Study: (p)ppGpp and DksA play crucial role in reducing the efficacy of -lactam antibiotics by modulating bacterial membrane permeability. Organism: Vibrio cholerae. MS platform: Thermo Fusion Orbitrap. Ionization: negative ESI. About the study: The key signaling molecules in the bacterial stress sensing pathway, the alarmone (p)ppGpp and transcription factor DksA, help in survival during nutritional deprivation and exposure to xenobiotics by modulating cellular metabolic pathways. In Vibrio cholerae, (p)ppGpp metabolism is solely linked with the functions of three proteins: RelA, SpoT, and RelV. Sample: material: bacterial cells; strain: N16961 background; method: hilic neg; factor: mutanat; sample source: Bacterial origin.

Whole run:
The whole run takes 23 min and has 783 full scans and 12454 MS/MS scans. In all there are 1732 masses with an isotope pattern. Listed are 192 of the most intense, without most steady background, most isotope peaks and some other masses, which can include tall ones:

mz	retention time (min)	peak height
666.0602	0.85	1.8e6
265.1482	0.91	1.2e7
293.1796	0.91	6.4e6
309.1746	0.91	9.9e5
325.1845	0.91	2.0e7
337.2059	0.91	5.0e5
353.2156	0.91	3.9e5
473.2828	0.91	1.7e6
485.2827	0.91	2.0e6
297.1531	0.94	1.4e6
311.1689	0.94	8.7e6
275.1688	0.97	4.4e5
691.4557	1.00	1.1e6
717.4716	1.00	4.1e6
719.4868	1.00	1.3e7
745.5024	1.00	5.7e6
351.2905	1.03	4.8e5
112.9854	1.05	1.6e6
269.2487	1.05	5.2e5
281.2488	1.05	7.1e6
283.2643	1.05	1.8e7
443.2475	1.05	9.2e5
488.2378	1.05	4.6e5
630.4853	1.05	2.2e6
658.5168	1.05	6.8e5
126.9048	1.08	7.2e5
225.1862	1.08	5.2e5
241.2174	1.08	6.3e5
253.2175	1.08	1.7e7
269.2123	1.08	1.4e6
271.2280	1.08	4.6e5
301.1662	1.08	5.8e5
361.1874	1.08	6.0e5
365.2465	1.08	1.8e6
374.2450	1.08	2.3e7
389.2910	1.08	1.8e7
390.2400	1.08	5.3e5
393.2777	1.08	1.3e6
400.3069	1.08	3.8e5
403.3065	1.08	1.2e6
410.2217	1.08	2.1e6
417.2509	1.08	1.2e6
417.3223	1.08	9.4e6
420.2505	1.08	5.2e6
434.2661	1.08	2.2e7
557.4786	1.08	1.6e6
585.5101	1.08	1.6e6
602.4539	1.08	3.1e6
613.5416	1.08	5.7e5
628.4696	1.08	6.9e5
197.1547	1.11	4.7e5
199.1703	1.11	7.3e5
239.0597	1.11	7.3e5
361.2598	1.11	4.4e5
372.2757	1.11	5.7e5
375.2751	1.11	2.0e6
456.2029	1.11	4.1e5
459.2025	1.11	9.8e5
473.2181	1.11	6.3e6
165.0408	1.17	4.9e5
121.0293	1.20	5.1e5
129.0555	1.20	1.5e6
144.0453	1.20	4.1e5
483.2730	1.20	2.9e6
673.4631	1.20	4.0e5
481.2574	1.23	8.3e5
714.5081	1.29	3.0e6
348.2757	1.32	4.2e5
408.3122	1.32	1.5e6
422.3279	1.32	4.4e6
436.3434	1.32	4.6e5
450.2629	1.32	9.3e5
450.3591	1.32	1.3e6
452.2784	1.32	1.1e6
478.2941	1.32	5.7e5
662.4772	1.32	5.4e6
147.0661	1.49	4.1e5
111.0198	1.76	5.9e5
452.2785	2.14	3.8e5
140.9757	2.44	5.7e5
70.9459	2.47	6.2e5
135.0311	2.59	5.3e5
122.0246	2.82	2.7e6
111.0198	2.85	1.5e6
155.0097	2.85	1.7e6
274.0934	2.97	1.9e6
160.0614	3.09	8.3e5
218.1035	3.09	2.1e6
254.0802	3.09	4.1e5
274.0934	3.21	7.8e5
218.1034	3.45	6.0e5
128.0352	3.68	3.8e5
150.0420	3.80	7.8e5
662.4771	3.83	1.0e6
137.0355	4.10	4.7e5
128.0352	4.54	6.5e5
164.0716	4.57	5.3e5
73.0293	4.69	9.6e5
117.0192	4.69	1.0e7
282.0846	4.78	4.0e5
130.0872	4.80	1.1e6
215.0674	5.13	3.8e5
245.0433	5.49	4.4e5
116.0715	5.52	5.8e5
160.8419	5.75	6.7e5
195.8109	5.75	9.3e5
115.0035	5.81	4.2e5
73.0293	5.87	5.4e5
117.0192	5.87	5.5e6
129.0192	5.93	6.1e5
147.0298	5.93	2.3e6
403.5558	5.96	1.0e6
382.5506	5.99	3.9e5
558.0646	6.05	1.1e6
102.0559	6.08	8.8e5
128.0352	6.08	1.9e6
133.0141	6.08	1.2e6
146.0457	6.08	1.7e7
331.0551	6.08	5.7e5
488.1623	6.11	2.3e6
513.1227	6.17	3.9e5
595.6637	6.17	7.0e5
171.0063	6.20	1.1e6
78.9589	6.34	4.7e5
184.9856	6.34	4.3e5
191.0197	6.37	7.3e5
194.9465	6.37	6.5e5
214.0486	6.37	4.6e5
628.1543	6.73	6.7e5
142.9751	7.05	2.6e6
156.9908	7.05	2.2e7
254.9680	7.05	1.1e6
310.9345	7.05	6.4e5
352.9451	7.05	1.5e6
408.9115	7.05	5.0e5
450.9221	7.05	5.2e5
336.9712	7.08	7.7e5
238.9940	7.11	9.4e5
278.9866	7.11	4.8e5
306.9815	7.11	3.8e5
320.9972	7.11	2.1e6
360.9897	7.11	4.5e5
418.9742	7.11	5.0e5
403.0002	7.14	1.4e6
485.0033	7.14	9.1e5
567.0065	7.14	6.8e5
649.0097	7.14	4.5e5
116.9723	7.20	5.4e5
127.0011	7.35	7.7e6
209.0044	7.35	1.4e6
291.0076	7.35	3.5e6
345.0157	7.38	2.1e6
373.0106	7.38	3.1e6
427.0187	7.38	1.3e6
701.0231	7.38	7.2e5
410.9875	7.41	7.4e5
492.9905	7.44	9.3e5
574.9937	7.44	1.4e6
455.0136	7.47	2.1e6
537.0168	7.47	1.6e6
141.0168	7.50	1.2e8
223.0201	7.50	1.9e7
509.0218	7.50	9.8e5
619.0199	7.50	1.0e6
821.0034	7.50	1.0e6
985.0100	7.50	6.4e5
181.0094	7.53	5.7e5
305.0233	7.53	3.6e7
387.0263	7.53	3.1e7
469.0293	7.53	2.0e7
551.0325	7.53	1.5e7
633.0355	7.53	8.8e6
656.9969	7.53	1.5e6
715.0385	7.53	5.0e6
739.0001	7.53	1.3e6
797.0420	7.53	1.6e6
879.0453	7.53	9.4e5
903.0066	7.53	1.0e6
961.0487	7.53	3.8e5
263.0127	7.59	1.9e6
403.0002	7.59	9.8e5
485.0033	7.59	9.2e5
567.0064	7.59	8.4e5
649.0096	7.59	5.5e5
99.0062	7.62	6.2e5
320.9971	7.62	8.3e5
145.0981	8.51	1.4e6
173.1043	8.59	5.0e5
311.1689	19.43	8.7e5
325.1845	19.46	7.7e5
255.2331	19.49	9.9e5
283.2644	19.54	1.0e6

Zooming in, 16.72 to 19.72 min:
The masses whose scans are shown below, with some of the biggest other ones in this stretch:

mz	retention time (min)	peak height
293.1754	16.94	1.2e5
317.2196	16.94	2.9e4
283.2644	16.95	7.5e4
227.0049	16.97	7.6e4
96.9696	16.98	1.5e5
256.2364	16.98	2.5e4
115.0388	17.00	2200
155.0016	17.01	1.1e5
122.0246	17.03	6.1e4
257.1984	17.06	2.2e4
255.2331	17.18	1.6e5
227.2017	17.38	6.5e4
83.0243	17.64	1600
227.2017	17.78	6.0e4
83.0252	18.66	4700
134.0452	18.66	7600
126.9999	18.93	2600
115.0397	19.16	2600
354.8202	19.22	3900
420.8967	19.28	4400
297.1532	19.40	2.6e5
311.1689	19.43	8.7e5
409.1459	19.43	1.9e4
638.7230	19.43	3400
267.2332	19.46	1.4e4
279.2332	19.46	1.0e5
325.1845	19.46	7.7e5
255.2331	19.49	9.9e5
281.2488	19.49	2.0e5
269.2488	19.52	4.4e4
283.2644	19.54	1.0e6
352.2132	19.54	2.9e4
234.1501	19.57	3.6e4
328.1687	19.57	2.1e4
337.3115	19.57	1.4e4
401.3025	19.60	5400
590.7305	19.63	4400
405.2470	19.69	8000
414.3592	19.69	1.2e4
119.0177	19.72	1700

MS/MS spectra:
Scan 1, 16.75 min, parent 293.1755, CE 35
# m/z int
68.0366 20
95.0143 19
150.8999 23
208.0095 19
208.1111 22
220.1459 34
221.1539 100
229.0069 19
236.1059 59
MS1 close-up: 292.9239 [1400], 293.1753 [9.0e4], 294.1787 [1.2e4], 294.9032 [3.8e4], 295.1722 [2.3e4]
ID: The ion is C17H25O4-. This scan alone may not settle the call.

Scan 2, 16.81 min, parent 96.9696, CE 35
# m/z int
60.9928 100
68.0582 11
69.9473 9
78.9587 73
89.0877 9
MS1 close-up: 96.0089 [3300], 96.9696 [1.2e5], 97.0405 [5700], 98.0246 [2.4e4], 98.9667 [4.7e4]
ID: CH2ClO3-; most likely CH3ClO3 as [M-H]-. No structure assigned. This scan alone may not settle the call.
Chance of each structure:
  chloromethanetriol, OC(O)(O)Cl as [M-H]- (0.28)
  Carbonic acid, O=C(O)O as [M+Cl]- (0.05)
  none of these (0.67)
Peak formulas, by exact mass:
  60.9928 CHO3- loss of HCl
  78.9587 CClO2- loss of H2O

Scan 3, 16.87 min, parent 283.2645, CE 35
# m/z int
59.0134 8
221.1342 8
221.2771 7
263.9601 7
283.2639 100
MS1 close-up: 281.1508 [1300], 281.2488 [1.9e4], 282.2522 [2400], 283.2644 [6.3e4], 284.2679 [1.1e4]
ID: Ion formula probably C18H35O2-.

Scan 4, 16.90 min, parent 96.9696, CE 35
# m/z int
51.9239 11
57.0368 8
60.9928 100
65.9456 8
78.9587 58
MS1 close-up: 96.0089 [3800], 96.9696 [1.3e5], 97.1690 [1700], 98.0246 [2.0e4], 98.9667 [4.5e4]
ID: CH2ClO3-; most likely CH3ClO3 as [M-H]-. No structure assigned. This scan alone may not settle the call.
Chance of each structure:
  chloromethanetriol, OC(O)(O)Cl as [M-H]- (0.24)
  Carbonic acid, O=C(O)O as [M+Cl]- (0.06)
  none of these (0.70)
Peak formulas, by exact mass:
  60.9928 CHO3- loss of HCl
  78.9587 CClO2- loss of H2O

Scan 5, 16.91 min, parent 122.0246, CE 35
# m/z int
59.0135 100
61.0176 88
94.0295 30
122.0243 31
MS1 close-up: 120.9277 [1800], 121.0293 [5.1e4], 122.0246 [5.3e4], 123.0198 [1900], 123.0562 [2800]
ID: Ion formula probably C6H4NO2-. This scan alone may not settle the call.

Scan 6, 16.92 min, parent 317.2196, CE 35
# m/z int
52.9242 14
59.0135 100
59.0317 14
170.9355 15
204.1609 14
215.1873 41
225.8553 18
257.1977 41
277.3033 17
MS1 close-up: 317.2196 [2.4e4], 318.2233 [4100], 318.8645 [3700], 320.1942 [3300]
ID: Ion formula probably C14H29N4O4-.
Peak formulas, by exact mass:
  59.0135 C2H3O2-
  215.1873 C10H23N4O-
  257.1977 C12H25N4O2- loss of C2H4O2

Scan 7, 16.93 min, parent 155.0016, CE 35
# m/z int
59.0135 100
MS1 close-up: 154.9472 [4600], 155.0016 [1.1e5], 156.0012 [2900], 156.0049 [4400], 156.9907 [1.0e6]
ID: Ion formula probably C3H7O5S-. The call may need more than this one scan.
Chance of each structure for C3H8O5S [M-H]-:
  LLQ, O=S(=O)(O)CC(O)CO (0.39)
  none of these (0.61)
Peak formulas, by exact mass:
  59.0135 C2H3O2- loss of CH4O3S

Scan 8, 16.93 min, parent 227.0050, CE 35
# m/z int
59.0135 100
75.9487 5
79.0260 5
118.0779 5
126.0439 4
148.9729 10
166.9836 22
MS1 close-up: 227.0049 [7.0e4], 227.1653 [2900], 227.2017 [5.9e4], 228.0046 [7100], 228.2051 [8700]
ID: Neutral losses: C2H4O2 to 166.9836. Tentative formulas, best first: C6H11O5S2- 0.28.

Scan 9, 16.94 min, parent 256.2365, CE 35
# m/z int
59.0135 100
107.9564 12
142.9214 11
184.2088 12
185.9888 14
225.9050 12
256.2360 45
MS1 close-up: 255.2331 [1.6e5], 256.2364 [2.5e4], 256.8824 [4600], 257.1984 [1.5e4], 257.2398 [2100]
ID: C16H31O2-; most likely C16H32O2 as [M-H]-. No structure assigned. The selected precursor is its M+1 isotope peak.

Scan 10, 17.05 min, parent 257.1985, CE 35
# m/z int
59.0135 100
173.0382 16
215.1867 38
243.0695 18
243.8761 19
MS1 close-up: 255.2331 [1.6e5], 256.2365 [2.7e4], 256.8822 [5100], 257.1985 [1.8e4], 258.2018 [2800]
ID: Ion formula probably C12H25N4O2-.
Peak formulas, by exact mass:
  59.0135 C2H3O2-
  215.1867 C10H23N4O- loss of C2H2O

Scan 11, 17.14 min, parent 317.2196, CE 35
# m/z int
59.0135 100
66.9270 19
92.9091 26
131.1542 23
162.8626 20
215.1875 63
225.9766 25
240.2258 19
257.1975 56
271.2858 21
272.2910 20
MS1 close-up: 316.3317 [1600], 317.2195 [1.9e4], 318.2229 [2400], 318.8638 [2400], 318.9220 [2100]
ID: Neutral losses: C2H4O2 to 257.1975. Tentative formulas, best first: C14H29N4O4- 0.41.

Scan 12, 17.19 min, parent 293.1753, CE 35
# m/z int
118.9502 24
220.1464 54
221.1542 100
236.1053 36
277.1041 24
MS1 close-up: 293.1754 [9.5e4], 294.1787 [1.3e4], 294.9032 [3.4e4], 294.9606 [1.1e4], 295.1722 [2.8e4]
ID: C17H25O4-; most likely C17H26O4 as [M-H]-. No structure assigned.
Chance of each structure for C17H26O4 [M-H]-:
  CC(C)(C)C1=CC(O)(CCC(=O)O)C=C(C(C)(C)C)C1=O (0.08)
  (3,5-ditert-butyl-4-hydroxyphenyl) 3-hydroxypropanoate, CC(C)(C)c1cc(OC(=O)CCO)cc(C(C)(C)C)c1O (0.08)
  CCOC(=O)C1=CC(O)(C(C)(C)C)C(=O)C(C(C)(C)C)=C1 (0.04)
  none of these (0.80)
Peak formulas, by exact mass:
  220.1464 C14H20O2-•
  221.1542 C14H21O2- loss of C3H4O2
  236.1053 C13H16O4-•

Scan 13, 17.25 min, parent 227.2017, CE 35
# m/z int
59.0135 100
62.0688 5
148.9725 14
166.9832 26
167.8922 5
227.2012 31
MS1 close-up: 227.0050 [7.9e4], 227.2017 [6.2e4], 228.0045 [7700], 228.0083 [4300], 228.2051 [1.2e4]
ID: C14H27O2-; most likely C14H28O2 as [M-H]-. No structure assigned. Class: Fatty Acyls.
Chance of each structure for C14H28O2 [M-H]-:
  Dodecyl acetate, CCCCCCCCCCCCOC(C)=O (0.11)
  Myristic acid, CCCCCCCCCCCCCC(=O)O (0.10)
  none of these (0.79)
Peak formulas, by exact mass:
  59.0135 C2H3O2-
  227.2012 precursor

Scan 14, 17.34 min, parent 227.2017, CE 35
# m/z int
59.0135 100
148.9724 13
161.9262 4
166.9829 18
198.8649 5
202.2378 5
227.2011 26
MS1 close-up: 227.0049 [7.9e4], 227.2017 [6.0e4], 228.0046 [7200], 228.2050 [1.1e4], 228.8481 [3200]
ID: C14H27O2-; most likely C14H28O2 as [M-H]-. No structure assigned.
Chance of each structure for C14H28O2 [M-H]-:
  Dodecyl acetate, CCCCCCCCCCCCOC(C)=O (0.11)
  Myristic acid, CCCCCCCCCCCCCC(=O)O (0.10)
  none of these (0.79)
Peak formulas, by exact mass:
  59.0135 C2H3O2-
  227.2011 precursor

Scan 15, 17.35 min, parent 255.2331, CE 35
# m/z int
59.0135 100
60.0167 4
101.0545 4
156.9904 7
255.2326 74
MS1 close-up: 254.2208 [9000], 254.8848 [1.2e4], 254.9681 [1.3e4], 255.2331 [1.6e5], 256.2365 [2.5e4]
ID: C16H31O2-; most likely C16H32O2 as [M-H]-. No structure assigned.
Peak formulas, by exact mass:
  59.0135 C2H3O2-
  255.2326 precursor

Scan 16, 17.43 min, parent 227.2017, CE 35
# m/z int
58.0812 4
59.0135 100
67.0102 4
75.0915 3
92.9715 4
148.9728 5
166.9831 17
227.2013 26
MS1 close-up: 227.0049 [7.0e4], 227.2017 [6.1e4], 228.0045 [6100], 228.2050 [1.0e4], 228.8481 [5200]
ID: C14H27O2-; most likely C14H28O2 as [M-H]-. No structure assigned. Class: Fatty Acyls.
Chance of each structure for C14H28O2 [M-H]-:
  Dodecyl acetate, CCCCCCCCCCCCOC(C)=O (0.11)
  Myristic acid, CCCCCCCCCCCCCC(=O)O (0.10)
  none of these (0.79)
Peak formulas, by exact mass:
  59.0135 C2H3O2-
  227.2013 precursor

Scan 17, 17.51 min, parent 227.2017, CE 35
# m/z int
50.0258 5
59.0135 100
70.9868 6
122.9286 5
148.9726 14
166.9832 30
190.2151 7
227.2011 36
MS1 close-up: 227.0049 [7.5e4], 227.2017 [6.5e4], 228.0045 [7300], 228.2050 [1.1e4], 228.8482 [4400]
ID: C14H27O2-; most likely C14H28O2 as [M-H]-. No structure assigned.
Chance of each structure for C14H28O2 [M-H]-:
  Dodecyl acetate, CCCCCCCCCCCCOC(C)=O (0.11)
  Myristic acid, CCCCCCCCCCCCCC(=O)O (0.10)
  none of these (0.79)
Peak formulas, by exact mass:
  59.0135 C2H3O2-
  227.2011 precursor

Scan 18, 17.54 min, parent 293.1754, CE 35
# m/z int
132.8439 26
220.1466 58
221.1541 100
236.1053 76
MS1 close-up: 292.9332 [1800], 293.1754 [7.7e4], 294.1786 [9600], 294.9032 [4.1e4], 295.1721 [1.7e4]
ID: C17H25O4-; most likely C17H26O4 as [M-H]-. No structure assigned.
Chance of each structure for C17H26O4 [M-H]-:
  CC(C)(C)C1=CC(O)(CCC(=O)O)C=C(C(C)(C)C)C1=O (0.18)
  CCOC(=O)C1=CC(O)(C(C)(C)C)C(=O)C(C(C)(C)C)=C1 (0.04)
  (3,5-ditert-butyl-4-hydroxyphenyl) 3-hydroxypropanoate, CC(C)(C)c1cc(OC(=O)CCO)cc(C(C)(C)C)c1O (0.04)
  none of these (0.74)
Peak formulas, by exact mass:
  220.1466 C14H20O2-•
  221.1541 C14H21O2- loss of C3H4O2
  236.1053 C13H16O4-•

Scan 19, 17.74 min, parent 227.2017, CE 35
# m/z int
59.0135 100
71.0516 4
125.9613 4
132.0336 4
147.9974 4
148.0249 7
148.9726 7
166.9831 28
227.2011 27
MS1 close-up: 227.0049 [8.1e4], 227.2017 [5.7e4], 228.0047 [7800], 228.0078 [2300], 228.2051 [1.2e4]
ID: C14H27O2-; most likely C14H28O2 as [M-H]-. No structure assigned. Class: Fatty Acyls.
Chance of each structure for C14H28O2 [M-H]-:
  Dodecyl acetate, CCCCCCCCCCCCOC(C)=O (0.11)
  Myristic acid, CCCCCCCCCCCCCC(=O)O (0.10)
  none of these (0.79)
Peak formulas, by exact mass:
  59.0135 C2H3O2-
  227.2011 precursor

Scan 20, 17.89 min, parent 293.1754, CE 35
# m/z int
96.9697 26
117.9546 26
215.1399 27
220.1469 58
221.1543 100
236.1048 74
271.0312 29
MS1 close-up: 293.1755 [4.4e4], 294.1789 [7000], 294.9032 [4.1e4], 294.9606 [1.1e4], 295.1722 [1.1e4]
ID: The ion is C17H25O4-.
Peak formulas, by exact mass:
  220.1469 C14H20O2-•
  221.1543 C14H21O2- loss of C3H4O2
  236.1048 C13H16O4-•

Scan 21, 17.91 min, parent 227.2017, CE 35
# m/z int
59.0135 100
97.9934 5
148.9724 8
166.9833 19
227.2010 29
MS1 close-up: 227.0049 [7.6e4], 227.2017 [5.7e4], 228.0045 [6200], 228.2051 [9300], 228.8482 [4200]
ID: C14H27O2-; most likely C14H28O2 as [M-H]-. No structure assigned.
Chance of each structure for C14H28O2 [M-H]-:
  Dodecyl acetate, CCCCCCCCCCCCOC(C)=O (0.11)
  Myristic acid, CCCCCCCCCCCCCC(=O)O (0.10)
  none of these (0.79)
Peak formulas, by exact mass:
  59.0135 C2H3O2-
  227.2010 precursor

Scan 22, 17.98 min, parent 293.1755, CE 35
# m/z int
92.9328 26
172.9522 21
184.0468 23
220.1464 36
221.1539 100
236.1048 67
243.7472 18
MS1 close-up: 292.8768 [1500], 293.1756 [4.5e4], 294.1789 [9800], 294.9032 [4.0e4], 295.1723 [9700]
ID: The ion is C17H25O4-.
Peak formulas, by exact mass:
  220.1464 C14H20O2-•
  221.1539 C14H21O2- loss of C3H4O2
  236.1048 C13H16O4-•

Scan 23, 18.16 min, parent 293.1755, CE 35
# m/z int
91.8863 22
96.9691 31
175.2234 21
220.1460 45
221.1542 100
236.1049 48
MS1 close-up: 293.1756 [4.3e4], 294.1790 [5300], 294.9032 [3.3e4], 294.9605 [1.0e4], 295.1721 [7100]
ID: The ion is C17H25O4-.
Peak formulas, by exact mass:
  220.1460 C14H20O2-•
  221.1542 C14H21O2- loss of C3H4O2
  236.1049 C13H16O4-•

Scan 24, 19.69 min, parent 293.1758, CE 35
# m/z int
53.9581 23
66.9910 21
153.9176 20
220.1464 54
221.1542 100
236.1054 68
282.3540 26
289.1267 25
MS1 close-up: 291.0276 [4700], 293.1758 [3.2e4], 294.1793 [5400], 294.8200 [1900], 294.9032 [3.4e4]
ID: The ion is C17H25O4-.
Peak formulas, by exact mass:
  220.1464 C14H20O2-•
  221.1542 C14H21O2- loss of C3H4O2
  236.1054 C13H16O4-•

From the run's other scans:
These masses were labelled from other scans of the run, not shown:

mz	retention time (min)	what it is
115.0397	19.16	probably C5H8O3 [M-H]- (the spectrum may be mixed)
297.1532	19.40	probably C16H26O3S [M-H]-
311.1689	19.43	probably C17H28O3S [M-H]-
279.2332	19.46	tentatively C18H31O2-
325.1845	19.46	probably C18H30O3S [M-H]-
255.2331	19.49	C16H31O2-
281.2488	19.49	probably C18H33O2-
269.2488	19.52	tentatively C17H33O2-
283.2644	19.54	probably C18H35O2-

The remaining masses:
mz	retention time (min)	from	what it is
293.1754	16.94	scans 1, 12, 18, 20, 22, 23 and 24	probably C17H26O4 [M-H]-
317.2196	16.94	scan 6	tentatively C14H29N4O4-
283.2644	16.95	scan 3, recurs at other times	tentatively C18H35O2- (perhaps background, or a peak's tail)
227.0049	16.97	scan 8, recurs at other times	unassigned (perhaps background, or a peak's tail)
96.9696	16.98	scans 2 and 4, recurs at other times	probably CH3ClO3 [M-H]- (perhaps background, or a peak's tail)
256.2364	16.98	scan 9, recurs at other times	perhaps an isotope peak of C16H31O2- (perhaps background, or a peak's tail)
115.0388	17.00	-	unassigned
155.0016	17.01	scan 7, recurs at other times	tentatively C3H7O5S- (perhaps background, or a peak's tail)
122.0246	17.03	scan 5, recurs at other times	tentatively C6H4NO2- (perhaps background, or a peak's tail)
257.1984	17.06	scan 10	tentatively C12H25N4O2-
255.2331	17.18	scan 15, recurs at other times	probably C16H32O2 [M-H]- (perhaps background, or a peak's tail)
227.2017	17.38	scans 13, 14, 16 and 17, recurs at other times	probably C14H28O2 [M-H]- (perhaps background, or a peak's tail)
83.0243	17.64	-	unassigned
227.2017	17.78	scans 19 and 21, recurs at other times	probably C14H28O2 [M-H]- (perhaps background, or a peak's tail)
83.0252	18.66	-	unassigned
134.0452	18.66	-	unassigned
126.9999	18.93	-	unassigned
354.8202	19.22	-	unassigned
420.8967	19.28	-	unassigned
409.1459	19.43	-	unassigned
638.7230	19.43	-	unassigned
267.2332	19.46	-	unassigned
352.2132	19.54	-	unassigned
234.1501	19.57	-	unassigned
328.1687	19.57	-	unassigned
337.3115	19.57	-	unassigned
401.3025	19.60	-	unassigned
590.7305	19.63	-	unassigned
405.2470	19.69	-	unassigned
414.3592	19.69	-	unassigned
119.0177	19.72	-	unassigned